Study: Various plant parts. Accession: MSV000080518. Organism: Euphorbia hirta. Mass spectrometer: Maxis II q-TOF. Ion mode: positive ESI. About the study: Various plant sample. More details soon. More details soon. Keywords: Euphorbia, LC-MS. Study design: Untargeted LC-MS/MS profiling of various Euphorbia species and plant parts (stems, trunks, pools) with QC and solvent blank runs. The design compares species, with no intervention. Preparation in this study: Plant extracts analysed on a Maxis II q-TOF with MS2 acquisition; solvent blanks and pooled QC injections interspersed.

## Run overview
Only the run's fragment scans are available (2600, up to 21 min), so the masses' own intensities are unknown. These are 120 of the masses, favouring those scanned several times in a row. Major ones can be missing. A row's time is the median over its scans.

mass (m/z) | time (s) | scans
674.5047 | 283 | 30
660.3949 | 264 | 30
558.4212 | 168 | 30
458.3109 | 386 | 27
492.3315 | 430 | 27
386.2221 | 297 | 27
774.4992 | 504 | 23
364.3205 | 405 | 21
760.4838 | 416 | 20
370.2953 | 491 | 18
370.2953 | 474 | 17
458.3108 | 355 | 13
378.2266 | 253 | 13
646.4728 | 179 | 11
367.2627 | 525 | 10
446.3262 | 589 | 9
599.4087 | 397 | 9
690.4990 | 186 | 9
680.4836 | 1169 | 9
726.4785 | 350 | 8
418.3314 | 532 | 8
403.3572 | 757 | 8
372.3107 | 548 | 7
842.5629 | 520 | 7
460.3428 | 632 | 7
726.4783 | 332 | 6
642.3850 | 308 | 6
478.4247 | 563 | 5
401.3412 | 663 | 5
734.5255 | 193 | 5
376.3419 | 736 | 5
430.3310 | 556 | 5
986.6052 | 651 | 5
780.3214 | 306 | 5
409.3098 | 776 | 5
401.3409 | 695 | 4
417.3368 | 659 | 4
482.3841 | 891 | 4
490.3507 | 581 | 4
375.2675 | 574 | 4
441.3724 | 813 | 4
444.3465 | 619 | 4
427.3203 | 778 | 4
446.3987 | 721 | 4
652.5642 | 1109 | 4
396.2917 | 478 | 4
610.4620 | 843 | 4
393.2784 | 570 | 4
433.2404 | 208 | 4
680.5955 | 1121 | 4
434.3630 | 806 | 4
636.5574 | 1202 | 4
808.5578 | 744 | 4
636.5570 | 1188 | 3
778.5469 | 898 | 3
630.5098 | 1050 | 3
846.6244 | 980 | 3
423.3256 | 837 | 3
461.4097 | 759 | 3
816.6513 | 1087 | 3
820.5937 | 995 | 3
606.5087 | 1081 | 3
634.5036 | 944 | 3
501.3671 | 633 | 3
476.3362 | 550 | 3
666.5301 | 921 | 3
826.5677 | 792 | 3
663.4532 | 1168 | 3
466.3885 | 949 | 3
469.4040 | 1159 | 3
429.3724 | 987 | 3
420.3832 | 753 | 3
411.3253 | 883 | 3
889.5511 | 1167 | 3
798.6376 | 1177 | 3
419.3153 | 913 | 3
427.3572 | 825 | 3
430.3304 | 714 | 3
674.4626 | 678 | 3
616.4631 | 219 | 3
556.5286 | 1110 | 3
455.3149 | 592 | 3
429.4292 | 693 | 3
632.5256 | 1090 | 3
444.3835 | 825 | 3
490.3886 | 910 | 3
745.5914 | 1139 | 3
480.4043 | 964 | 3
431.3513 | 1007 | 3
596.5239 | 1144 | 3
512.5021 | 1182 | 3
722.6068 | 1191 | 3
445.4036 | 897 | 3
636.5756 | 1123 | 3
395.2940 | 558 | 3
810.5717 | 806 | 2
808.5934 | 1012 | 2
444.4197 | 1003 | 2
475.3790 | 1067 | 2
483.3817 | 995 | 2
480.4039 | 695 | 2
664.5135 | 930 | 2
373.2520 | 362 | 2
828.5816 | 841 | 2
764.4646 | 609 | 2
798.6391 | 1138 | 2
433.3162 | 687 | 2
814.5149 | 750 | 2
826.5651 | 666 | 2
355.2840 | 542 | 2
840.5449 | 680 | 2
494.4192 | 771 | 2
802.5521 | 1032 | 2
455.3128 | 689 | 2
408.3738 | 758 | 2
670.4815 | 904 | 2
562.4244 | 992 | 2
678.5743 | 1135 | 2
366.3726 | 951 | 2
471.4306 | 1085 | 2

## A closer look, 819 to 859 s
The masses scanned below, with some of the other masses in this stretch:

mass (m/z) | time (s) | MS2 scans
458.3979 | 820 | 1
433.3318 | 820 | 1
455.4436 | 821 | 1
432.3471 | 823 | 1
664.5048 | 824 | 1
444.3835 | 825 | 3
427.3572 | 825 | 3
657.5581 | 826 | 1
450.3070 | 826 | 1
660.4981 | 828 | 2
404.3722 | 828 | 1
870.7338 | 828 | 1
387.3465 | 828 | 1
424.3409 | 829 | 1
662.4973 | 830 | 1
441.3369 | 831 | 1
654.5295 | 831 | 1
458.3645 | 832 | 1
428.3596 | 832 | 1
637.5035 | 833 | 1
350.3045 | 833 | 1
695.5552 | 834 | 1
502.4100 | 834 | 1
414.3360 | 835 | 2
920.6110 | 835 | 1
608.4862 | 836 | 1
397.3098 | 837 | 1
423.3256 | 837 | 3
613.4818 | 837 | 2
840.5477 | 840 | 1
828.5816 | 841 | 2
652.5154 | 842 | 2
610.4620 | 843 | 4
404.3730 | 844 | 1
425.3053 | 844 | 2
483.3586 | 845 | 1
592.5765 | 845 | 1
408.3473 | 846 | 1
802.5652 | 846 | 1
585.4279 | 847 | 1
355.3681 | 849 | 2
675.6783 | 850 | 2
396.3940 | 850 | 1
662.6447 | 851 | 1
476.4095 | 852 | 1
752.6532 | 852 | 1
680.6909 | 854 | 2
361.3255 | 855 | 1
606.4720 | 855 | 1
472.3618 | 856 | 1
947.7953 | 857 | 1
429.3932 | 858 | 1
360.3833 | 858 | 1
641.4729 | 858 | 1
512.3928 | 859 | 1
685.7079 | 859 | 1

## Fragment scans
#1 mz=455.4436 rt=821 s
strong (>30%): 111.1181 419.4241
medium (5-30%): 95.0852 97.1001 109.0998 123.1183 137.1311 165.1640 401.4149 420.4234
By mass alone: 165.1640 C12H21+, 95.0852 C7H11+. No formula scored well. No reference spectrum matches.

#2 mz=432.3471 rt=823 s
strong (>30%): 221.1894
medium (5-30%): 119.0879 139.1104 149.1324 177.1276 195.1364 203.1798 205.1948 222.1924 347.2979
Ion formula C27H46NO3+; adduct and structure open. Estimated probability 0.97.
Assigned peaks: m/z 177.1276 C12H17O+ | m/z 203.1798 C15H23+ | m/z 205.1948 C15H25+ | m/z 221.1894 C15H25O+

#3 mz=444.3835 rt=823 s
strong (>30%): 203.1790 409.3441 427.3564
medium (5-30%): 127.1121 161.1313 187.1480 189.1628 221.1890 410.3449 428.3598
Ion C29H50NO2+, likely [M+NH4]+ of C29H46O2; structure open. Estimated probability 0.95.
Assigned peaks: m/z 127.1121 C8H15O+ | m/z 187.1480 C14H19+ | m/z 189.1628 C14H21+ | m/z 203.1790 C15H23+ | m/z 221.1890 C15H25O+ | m/z 409.3441 C29H45O+ loss of H2O + NH3 | m/z 427.3564 C29H47O2+ loss of NH3

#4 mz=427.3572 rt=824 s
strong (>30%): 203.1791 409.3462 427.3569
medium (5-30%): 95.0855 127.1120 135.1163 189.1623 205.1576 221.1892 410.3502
Comes out with scan 3, and together they fit one molecule, C29H46O2, as [M+NH4]+ there and [M+H]+ here. So this ion is probably C29H47O2+.
Assigned peaks: m/z 95.0855 C7H11+ | m/z 127.1120 C8H15O+ | m/z 189.1623 C14H21+ | m/z 203.1791 C15H23+ | m/z 205.1576 C14H21O+ | m/z 221.1892 C15H25O+ | m/z 409.3462 C29H45O+ loss of H2O | m/z 427.3569 precursor

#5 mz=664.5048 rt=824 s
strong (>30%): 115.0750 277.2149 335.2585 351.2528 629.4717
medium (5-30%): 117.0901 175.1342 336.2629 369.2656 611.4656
By mass alone: 115.0750 C6H11O2+. No formula scored well. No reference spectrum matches.

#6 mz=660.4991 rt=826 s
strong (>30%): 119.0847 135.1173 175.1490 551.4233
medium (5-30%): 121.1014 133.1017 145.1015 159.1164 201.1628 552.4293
By mass alone: 159.1164 C12H15+, 145.1015 C11H13+, 119.0847 C9H11+. No formula scored well. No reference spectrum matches.

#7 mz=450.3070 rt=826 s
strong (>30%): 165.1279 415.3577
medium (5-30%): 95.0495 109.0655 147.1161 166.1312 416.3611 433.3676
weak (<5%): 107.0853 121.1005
By mass alone: 147.1161 C11H15+, 95.0495 C6H7O+. No formula scored well. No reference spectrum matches.

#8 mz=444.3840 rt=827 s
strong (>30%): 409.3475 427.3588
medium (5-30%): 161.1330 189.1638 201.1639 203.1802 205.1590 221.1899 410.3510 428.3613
Ion C29H50NO2+, likely [M+NH4]+ of C29H46O2; structure open.

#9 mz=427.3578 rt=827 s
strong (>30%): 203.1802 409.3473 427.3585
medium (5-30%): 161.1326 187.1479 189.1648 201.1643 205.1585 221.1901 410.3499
Comes out with scan 3, and the two masses fit one molecule, C29H46O2, as [M+NH4]+ there and [M+H]+ here. So this ion is probably C29H47O2+.

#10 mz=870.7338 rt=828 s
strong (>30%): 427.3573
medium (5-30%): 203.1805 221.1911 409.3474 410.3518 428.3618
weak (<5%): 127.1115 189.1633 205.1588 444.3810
Appears at about the same time as scan 3, and together they fit one molecule, C29H46O2, as [M+NH4]+ there and [2M+NH4]+ here. So this ion is probably C58H96NO4+.
Assigned peaks: m/z 205.1588 C14H21O+ | m/z 427.3573 C29H47O2+ | m/z 444.3810 C29H50NO2+

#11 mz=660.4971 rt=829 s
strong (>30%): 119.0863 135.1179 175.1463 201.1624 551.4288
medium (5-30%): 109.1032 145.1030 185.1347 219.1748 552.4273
No formula scored well. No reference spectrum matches.

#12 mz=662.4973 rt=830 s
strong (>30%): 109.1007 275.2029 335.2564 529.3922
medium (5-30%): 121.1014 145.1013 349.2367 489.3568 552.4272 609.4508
Ion formula C39H68NO7+; adduct and structure open. Estimated probability 0.99.
Assigned peaks: m/z 109.1007 C8H13+ | m/z 145.1013 C11H13+ | m/z 335.2564 C21H35O3+ | m/z 349.2367 C21H33O4+ | m/z 489.3568 C30H49O5+ | m/z 529.3922 C36H51NO2+• | m/z 609.4508 C39H61O5+ loss of 2 H2O + NH3

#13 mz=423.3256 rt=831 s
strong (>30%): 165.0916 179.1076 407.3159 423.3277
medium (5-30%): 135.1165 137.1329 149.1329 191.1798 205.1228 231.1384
No formula scored well. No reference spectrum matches.

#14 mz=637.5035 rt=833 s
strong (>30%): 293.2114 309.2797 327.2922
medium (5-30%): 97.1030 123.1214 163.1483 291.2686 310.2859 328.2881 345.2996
Ion formula probably C38H69O7+.

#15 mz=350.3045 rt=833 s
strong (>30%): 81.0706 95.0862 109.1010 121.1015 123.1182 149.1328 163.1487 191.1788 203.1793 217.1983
Ion formula probably C22H40NO2+. This spectrum alone may not be enough to confirm it. Estimated probability 0.72.
Assigned peaks: m/z 81.0706 C6H9+ | m/z 95.0862 C7H11+ | m/z 109.1010 C8H13+ | m/z 163.1487 C12H19+ | m/z 191.1788 C14H23+ | m/z 203.1793 C15H23+

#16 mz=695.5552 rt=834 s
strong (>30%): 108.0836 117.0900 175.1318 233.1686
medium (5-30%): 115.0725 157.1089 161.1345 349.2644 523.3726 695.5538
No formula scored well. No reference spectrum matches.

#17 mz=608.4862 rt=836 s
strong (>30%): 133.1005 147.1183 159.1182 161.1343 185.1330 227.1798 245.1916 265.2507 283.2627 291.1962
Ion formula probably C34H67NNaO6+. This ion alone may not settle the call. Estimated probability 0.64.
Assigned peaks: m/z 185.1330 C14H17+ | m/z 227.1798 C17H23+ | m/z 265.2507 C16H34NaO+ | m/z 283.2627 C18H35O2+

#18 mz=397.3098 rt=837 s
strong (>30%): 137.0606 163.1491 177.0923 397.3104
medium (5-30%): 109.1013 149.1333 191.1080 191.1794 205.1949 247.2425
By mass alone: 109.1013 C8H13+. No formula scored well. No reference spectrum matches.

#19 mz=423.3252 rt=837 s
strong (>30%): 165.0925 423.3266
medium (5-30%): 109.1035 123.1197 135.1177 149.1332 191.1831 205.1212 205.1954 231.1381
Ion formula probably C29H43O2+. This scan alone may not settle the call.

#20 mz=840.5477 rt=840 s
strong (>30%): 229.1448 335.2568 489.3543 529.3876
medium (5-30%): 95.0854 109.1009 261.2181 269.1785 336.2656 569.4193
By mass alone: 109.1009 C8H13+, 95.0854 C7H11+. No formula scored well. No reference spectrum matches.

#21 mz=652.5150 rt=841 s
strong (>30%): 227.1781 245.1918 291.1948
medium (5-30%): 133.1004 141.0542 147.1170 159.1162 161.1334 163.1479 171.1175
By mass alone: 163.1479 C12H19+, 159.1162 C12H15+, 147.1170 C11H15+, 141.0542 C7H9O3+. No formula scored well. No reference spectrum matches.

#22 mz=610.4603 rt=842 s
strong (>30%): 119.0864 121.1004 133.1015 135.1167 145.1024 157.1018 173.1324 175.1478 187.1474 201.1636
Ion formula probably C42H60NO2+. Estimated probability 0.68.
Assigned peaks: m/z 173.1324 C13H17+ | m/z 175.1478 C13H19+ | m/z 187.1474 C14H19+ | m/z 201.1636 C15H21+

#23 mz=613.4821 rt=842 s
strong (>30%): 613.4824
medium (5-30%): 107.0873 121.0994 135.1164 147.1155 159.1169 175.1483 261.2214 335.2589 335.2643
Ion formula C39H65O5+; adduct and structure open.

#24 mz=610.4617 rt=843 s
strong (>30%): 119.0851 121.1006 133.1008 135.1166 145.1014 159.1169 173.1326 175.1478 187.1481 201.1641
Ion formula probably C42H60NO2+. Estimated probability 0.68.
Assigned peaks: m/z 119.0851 C9H11+ | m/z 145.1014 C11H13+ | m/z 159.1169 C12H15+ | m/z 173.1326 C13H17+ | m/z 175.1478 C13H19+ | m/z 187.1481 C14H19+ | m/z 201.1641 C15H21+

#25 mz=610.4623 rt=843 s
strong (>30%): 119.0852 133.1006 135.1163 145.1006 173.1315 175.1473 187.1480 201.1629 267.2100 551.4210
Ion formula probably C42H60NO2+. Estimated probability 0.68.
Assigned peaks: m/z 119.0852 C9H11+ | m/z 145.1006 C11H13+ | m/z 173.1315 C13H17+ | m/z 175.1473 C13H19+ | m/z 187.1480 C14H19+ | m/z 201.1629 C15H21+ | m/z 267.2100 C20H27+

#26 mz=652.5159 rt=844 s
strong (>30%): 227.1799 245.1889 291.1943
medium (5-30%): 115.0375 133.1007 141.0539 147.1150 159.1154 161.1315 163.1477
By mass alone: 163.1477 C12H19+. No formula scored well. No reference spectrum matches.

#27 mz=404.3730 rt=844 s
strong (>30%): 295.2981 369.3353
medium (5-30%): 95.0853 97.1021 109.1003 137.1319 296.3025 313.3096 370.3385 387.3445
A weak lead: MG 20:0, C23H46O4, [M+NH4]+. Estimated probability 0.50.
Assigned peaks: m/z 95.0853 C7H11+ | m/z 109.1003 C8H13+ | m/z 137.1319 C10H17+ | m/z 295.2981 C20H39O+ | m/z 313.3096 C20H41O2+ loss of C3H9NO2 | m/z 369.3353 C23H45O3+ loss of H2O + NH3 | m/z 387.3445 C23H47O4+ loss of NH3

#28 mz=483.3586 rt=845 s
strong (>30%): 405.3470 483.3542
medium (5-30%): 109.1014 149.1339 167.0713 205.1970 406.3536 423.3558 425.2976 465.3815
By mass alone: 109.1014 C8H13+. No formula scored well. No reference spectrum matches.

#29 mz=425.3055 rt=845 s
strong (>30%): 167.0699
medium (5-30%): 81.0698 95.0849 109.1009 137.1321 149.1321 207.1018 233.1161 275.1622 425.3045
Ion formula C28H41O3+; adduct and structure open. Estimated probability 1.00.
Chance of each structure for C28H40O3 [M+H]+: COC1=CC(=O)C(C)=C(CC=C(C)CCC=C(C)CCC=C(C)CCC=C(C)C)C1=O: 26% | not listed: 74%
Assigned peaks: m/z 81.0698 C6H9+ | m/z 95.0849 C7H11+ | m/z 109.1009 C8H13+ | m/z 137.1321 C10H17+ | m/z 167.0699 C9H11O3+ | m/z 207.1018 C12H15O3+ | m/z 233.1161 C14H17O3+ | m/z 425.3045 precursor

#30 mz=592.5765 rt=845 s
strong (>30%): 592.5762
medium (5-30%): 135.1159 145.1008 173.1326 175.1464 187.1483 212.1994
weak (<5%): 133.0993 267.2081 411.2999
By mass alone: 173.1326 C13H17+, 145.1008 C11H13+. No formula scored well. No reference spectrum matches.

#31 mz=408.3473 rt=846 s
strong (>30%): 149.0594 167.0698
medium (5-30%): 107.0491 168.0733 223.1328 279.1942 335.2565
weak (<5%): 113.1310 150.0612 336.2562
Likely Octyl-3,5-di-tert-butyl-4-hydroxyhydrocinnamate, CCCCCCCCOC(=O)CCc1cc(C(C)(C)C)c(O)c(C(C)(C)C)c1 or a close isomer (C25H42O3, [M+NH4]+). Estimated probability 0.80.
Chance of each structure for C25H42O3 [M+NH4]+: Octyl-3,5-di-tert-butyl-4-hydroxyhydrocinnamate, CCCCCCCCOC(=O)CCc1cc(C(C)(C)C)c(O)c(C(C)(C)C)c1: 21% | 2-ethylhexyl 3-(3,5-ditert-butyl-4-hydroxyphenyl)propanoate, CCCCC(CC)COC(=O)CCc1cc(C(C)(C)C)c(O)c(C(C)(C)C)c1: 9% | CC(C)CCCCCOC(=O)CCc1cc(C(C)(C)C)c(O)c(C(C)(C)C)c1: 3% | not listed: 67%
Assigned peaks: m/z 107.0491 C7H7O+ | m/z 149.0594 C9H9O2+ | m/z 167.0698 C9H11O3+ | m/z 223.1328 C13H19O3+ | m/z 279.1942 C17H27O3+ | m/z 335.2565 C21H35O3+ loss of C4H11N

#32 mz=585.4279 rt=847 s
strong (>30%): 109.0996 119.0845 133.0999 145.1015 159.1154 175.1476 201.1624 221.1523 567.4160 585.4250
Mass differences fit H2O to 567.4160. No formula scored well. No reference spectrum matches.

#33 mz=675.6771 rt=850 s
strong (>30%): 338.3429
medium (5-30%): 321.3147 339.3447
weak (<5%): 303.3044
Ion formula probably C44H87N2O2+. This ion alone may not settle the call.

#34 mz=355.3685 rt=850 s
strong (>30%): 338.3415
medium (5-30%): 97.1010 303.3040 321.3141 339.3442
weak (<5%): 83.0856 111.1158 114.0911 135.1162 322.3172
Ion formula probably C22H47N2O+. Estimated probability 0.81.
Assigned peaks: m/z 83.0856 C6H11+ | m/z 97.1010 C7H13+ | m/z 338.3415 C22H44NO+ loss of NH3

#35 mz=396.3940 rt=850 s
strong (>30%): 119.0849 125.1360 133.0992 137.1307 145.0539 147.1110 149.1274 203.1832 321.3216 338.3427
Ion formula probably C24H50N3O+. This ion alone may not settle the call. Some main peaks are unassigned, so the spectrum may be mixed.

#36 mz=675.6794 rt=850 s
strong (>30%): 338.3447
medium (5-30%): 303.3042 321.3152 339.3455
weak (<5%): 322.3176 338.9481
Ion formula C44H87N2O2+; adduct and structure open.

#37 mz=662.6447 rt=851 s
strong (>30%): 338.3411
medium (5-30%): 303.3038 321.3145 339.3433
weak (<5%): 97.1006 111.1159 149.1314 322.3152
Formula candidates: C43H84NO3+ 0.78. The first would be C43H83NO3 as [M+H]+. If C43H84NO3+: fragment formulas: 338.3411 C22H44NO+, 321.3145 C22H41O+, 303.3038 C22H39+. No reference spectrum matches.

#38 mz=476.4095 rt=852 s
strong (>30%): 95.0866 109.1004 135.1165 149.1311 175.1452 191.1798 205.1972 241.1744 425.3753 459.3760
Ion formula C30H54NO3+; adduct and structure open.

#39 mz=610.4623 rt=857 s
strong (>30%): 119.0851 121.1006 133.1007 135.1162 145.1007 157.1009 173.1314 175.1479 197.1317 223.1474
Ion formula probably C42H60NO2+. Estimated probability 0.68.
Assigned peaks: m/z 119.0851 C9H11+ | m/z 145.1007 C11H13+ | m/z 157.1009 C12H13+ | m/z 173.1314 C13H17+ | m/z 175.1479 C13H19+ | m/z 197.1317 C15H17+ | m/z 223.1474 C17H19+

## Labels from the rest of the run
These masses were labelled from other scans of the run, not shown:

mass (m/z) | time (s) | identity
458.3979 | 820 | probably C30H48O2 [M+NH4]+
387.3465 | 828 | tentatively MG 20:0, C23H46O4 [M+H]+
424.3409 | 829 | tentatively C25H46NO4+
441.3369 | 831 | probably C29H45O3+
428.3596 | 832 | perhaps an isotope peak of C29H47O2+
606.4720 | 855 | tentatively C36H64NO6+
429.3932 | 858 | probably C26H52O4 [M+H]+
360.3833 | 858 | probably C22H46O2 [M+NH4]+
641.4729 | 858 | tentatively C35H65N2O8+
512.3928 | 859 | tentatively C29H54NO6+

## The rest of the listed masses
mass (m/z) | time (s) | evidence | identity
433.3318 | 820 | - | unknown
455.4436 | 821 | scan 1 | unknown
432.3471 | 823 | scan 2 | C27H46NO3+
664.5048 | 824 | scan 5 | unknown
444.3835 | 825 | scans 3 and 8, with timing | probably [M+NH4]+ of the molecule that gives 427.3572 (C29H46O2)
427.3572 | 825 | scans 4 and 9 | probably C29H46O2 [M+H]+
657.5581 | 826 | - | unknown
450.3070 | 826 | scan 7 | unknown
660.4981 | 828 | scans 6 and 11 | unknown
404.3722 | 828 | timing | probably [M+NH4]+ of the molecule that gives 387.3465 (tentatively MG 20:0)
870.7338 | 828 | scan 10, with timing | probably [2M+NH4]+ of the molecule that gives 427.3572 (C29H46O2)
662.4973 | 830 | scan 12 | C39H68NO7+
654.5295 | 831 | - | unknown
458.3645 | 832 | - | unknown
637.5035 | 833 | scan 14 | tentatively C38H69O7+
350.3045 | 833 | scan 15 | tentatively C22H40NO2+
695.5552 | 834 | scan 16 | unknown
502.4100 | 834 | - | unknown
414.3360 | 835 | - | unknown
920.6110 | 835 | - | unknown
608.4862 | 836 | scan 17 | tentatively C34H67NNaO6+
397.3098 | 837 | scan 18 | unknown
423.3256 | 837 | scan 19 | tentatively C29H43O2+
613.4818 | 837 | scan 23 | probably C39H65O5+
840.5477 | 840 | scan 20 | unknown
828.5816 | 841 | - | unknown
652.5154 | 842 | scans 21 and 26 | unknown
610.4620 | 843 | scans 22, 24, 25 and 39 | tentatively C42H60NO2+
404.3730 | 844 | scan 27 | tentatively MG 20:0, C23H46O4 [M+NH4]+
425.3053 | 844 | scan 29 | C28H41O3+
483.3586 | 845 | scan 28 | unknown
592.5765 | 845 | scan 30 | unknown
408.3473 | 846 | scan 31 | likely Octyl-3,5-di-tert-butyl-4-hydroxyhydrocinnamate or an isomer, C25H42O3 [M+NH4]+, usually a lab contaminant
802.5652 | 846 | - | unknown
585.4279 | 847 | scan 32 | unknown
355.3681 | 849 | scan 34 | tentatively C22H47N2O+
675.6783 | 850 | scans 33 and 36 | tentatively C44H87N2O2+
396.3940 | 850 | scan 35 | tentatively C24H50N3O+ (the spectrum may be mixed)
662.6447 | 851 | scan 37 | unknown
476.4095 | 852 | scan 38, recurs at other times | probably C30H54NO3+ (perhaps background, or a peak's tail)
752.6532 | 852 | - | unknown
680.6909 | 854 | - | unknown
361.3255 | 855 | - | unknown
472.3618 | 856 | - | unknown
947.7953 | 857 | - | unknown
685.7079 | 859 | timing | probably [2M+H]+ of the molecule that gives 360.3833 (C22H46O2)

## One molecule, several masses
- At 825 s, 3 masses probably come from one molecule, C29H46O2: 427.3572 [M+H]+, 444.3835 [M+NH4]+ and 870.7338 [2M+NH4]+.
- At 828 s, 2 masses probably come from one molecule, tentatively MG 20:0 (C23H46O4): 387.3465 [M+H]+ and 404.3722 [M+NH4]+.
- At 858 s, 2 masses probably come from one molecule, C22H46O2: 360.3833 [M+NH4]+ and 685.7079 [2M+H]+.